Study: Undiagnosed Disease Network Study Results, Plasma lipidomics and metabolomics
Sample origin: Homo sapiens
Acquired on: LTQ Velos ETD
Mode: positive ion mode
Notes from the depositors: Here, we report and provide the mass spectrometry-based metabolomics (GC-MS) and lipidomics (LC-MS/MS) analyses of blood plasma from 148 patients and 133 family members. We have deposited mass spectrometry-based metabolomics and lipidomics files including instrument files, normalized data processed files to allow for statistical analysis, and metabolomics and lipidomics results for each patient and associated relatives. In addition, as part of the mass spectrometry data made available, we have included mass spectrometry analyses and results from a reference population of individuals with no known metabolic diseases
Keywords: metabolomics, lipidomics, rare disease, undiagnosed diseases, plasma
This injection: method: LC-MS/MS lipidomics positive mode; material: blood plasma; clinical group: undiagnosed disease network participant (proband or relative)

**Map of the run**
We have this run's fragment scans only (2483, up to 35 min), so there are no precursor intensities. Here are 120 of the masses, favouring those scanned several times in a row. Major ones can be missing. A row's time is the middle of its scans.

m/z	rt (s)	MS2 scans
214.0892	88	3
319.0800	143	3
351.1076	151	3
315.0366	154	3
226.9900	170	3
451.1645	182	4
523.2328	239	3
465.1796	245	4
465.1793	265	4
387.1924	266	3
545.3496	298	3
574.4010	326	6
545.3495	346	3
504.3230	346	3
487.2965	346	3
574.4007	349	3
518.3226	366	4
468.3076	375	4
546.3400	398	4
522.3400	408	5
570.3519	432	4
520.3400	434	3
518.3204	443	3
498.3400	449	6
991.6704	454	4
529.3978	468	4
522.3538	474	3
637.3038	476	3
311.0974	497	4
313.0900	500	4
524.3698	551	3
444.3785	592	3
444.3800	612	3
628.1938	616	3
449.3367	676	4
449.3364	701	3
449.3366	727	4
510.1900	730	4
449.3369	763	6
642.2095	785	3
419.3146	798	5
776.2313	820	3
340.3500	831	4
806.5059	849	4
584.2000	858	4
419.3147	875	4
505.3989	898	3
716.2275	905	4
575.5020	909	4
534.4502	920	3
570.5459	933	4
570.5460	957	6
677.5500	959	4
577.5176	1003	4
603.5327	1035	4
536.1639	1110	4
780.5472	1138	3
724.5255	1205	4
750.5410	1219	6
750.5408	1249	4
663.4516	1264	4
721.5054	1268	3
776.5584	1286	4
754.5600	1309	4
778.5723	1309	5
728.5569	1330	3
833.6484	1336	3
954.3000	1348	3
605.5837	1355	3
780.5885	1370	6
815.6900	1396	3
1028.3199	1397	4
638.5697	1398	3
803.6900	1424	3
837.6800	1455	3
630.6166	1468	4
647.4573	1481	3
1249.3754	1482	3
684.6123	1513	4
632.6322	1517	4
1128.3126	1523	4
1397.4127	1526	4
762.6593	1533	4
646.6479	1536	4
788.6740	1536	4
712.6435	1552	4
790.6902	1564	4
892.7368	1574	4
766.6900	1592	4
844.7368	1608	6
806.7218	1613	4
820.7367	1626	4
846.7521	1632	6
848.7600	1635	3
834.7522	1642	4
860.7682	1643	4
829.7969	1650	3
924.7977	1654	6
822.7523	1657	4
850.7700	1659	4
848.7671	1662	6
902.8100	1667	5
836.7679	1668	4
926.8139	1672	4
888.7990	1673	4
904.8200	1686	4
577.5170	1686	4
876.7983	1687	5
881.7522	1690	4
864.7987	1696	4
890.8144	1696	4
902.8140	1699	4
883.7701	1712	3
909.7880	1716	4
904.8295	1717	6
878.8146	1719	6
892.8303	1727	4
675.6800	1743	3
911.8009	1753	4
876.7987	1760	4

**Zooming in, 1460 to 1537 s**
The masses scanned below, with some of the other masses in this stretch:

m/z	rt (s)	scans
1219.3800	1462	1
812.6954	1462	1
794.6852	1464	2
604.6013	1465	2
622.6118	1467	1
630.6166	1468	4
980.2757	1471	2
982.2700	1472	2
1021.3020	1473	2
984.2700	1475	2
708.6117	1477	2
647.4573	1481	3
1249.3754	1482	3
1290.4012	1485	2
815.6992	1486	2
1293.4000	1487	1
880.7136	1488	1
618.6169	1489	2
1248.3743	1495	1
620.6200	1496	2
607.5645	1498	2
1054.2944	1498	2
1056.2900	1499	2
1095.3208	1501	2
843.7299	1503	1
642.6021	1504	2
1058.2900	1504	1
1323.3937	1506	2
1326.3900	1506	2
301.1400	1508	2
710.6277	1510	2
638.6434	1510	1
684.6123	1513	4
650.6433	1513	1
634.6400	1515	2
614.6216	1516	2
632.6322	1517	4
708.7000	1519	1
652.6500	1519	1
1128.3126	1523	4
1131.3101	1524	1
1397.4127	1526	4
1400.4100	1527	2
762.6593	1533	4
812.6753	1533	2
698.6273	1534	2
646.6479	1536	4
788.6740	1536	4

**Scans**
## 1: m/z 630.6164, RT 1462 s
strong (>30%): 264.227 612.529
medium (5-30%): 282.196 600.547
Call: Reads as inorganic or metal-containing ion. A better scan would help confirm this. (p = 0.78)

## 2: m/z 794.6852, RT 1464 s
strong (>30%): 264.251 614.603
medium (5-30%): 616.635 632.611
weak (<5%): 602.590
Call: The ion is C48H92NO7+. A better scan would help confirm this.

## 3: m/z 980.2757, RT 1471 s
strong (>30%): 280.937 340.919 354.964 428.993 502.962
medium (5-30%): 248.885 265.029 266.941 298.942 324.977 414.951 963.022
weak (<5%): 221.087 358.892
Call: Ion C45H51NNaO22+, likely [M+Na]+ of C45H51NO22; structure open. A better scan would help confirm this. (p = 0.80).
Assigned peaks: 354.964 = C8H5NO15+•; 414.951 = C9H5NO18+•; 428.993 = C15H9O15+

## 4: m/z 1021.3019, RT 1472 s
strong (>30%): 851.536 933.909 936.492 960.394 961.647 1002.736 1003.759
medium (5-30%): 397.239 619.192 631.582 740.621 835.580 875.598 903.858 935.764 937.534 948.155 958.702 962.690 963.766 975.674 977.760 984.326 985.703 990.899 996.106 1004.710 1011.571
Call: Tentative composition C47H54N2NaO22+. This ion alone may not settle the call.

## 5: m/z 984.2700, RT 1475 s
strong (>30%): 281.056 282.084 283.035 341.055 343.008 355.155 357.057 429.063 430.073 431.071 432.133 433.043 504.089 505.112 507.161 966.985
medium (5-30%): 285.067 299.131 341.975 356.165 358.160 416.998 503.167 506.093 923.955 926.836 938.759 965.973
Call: Reads as siloxane background ion. A better scan would help confirm this. (p = 0.93)

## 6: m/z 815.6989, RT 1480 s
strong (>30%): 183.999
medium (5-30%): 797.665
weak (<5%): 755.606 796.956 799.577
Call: The ion is C47H96N2O6P+. A better scan would help confirm this.

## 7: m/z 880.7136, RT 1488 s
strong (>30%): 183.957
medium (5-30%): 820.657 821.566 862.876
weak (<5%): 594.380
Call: The ion is C52H99NO7P+. A better scan would help confirm this.

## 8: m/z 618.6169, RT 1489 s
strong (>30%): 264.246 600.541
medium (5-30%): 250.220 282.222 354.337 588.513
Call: The ion is C41H80NO2+. A better scan would help confirm this. Some main peaks are unassigned, so the spectrum may be mixed.

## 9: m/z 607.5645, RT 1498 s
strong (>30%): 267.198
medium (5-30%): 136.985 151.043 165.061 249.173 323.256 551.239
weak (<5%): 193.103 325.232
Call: The ion is C39H75O4+. A better scan would help confirm this.

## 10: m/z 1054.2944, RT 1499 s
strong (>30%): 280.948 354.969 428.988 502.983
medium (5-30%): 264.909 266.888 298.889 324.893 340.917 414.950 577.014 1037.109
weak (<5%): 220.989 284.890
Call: Reads as siloxane background ion. A better scan would help confirm this. (p = 0.93)

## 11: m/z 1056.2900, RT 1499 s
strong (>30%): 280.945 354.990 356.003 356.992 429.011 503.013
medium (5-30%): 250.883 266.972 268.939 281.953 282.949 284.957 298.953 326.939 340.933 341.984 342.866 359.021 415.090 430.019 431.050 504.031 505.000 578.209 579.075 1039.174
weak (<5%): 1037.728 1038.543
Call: Reads as siloxane background ion. A better scan would help confirm this. (p = 0.93)

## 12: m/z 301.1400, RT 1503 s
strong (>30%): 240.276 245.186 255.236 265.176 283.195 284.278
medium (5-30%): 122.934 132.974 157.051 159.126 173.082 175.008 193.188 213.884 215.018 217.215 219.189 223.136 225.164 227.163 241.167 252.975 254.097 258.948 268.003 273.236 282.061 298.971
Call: Tentative composition C16H22NaO4+. A better scan would help confirm this.

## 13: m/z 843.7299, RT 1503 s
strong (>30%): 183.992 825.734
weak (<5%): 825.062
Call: Probably SM 44:1;O2, C49H99N2O6P, as [M+H]+. A better scan would help confirm this. (p = 0.79).
Assigned peaks: 183.992 = C7H5O4P+•

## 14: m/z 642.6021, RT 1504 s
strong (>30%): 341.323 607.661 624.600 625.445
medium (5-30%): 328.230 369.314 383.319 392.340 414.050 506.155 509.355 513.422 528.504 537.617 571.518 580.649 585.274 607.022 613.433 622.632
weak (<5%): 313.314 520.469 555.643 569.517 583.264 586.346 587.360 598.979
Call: Tentative composition C39H80NO5+. A better scan would help confirm this.

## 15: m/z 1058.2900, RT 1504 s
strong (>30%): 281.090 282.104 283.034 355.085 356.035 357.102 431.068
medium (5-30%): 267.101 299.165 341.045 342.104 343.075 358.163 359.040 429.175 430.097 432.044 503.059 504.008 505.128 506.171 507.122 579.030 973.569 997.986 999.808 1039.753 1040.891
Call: Reads as siloxane background ion. A better scan would help confirm this. (p = 0.93)

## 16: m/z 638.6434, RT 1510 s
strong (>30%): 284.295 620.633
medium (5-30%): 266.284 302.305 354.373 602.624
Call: Probably Cer 41:0;O2, C41H83NO3, as [M+H]+. (p = 0.82).
Assigned peaks: 266.284 = C18H36N+; 284.295 = C18H38NO+; 302.305 = C18H40NO2+; 354.373 = C23H48NO+; 602.624 = C41H80NO+ loss of 2 H2O; 620.633 = C41H82NO2+ loss of H2O

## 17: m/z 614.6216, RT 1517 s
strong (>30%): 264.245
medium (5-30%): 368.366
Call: Tentative composition C42H80NO+. A better scan would help confirm this. (p = 0.89)

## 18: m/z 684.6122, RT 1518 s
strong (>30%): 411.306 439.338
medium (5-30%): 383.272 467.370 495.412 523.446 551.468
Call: The ion is C41H82NO6+. A better scan would help confirm this. Some main peaks are unassigned, so the spectrum may be mixed.

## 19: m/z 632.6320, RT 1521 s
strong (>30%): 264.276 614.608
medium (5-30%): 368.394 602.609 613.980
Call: Tentative composition C42H82NO2+. A better scan would help confirm this. Some main peaks are unassigned, so the spectrum may be mixed.

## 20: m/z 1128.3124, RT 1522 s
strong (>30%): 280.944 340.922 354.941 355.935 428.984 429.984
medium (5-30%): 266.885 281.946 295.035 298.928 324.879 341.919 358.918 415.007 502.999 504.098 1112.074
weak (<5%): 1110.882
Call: Reads as siloxane background ion. A better scan would help confirm this. (p = 0.93)

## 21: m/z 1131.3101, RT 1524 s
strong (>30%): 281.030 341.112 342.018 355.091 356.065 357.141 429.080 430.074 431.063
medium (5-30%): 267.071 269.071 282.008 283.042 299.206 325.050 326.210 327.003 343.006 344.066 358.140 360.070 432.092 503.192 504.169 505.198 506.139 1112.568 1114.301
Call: Reads as siloxane background ion. A better scan would help confirm this. (p = 0.93)

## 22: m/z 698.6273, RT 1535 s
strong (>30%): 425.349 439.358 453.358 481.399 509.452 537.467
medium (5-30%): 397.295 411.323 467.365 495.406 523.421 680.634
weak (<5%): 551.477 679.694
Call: The ion is C42H84NO6+. Some main peaks are unassigned, so the spectrum may be mixed.

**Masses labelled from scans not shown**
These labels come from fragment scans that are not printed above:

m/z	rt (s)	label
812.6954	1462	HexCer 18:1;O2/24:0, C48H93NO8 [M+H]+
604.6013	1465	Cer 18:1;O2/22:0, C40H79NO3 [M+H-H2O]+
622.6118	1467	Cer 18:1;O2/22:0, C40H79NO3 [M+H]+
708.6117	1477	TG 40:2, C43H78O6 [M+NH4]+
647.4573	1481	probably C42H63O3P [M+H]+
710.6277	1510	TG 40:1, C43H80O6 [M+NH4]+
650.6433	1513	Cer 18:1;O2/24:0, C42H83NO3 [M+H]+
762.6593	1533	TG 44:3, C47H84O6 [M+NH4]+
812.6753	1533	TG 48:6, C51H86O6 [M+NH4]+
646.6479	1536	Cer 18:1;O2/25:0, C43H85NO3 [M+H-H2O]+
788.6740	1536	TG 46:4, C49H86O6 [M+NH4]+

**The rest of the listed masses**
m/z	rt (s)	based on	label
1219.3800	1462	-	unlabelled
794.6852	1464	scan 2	probably C48H92NO7+
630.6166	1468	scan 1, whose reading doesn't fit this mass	unlabelled
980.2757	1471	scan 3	probably C45H51NO22 [M+Na]+
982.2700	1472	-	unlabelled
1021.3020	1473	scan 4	tentatively C47H54N2NaO22+
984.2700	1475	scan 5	probably a siloxane background ion
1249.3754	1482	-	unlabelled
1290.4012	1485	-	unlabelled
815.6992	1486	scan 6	probably C47H96N2O6P+
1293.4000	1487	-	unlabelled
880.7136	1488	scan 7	probably C52H99NO7P+
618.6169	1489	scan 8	probably C41H80NO2+ (the spectrum may be mixed)
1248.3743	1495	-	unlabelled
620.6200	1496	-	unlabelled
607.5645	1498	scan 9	probably C39H75O4+
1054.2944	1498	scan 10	probably a siloxane background ion
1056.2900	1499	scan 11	probably a siloxane background ion
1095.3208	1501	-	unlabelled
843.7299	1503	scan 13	likely SM 44:1;O2, C49H99N2O6P [M+H]+
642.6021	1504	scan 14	tentatively C39H80NO5+
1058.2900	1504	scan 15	probably a siloxane background ion
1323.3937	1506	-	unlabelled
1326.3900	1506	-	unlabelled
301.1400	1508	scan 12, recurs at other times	tentatively C16H22NaO4+ (perhaps background, or a peak's tail)
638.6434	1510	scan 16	likely Cer 41:0;O2, C41H83NO3 [M+H]+
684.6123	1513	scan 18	probably C41H82NO6+ (the spectrum may be mixed)
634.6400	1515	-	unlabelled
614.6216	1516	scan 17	tentatively C42H80NO+
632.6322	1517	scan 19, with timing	probably [M+H-H2O]+ of the molecule that gives 650.6433 (Cer 18:1;O2/24:0)
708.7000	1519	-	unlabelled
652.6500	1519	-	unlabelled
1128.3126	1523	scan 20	probably a siloxane background ion
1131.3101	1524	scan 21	probably a siloxane background ion
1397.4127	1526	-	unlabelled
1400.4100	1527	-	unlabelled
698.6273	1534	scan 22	probably C42H84NO6+ (the spectrum may be mixed)

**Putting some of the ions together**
- At 1513 s, 2 masses probably come from one molecule, Cer 18:1;O2/24:0 (C42H83NO3): 650.6433 [M+H]+ and 632.6322 [M+H-H2O]+.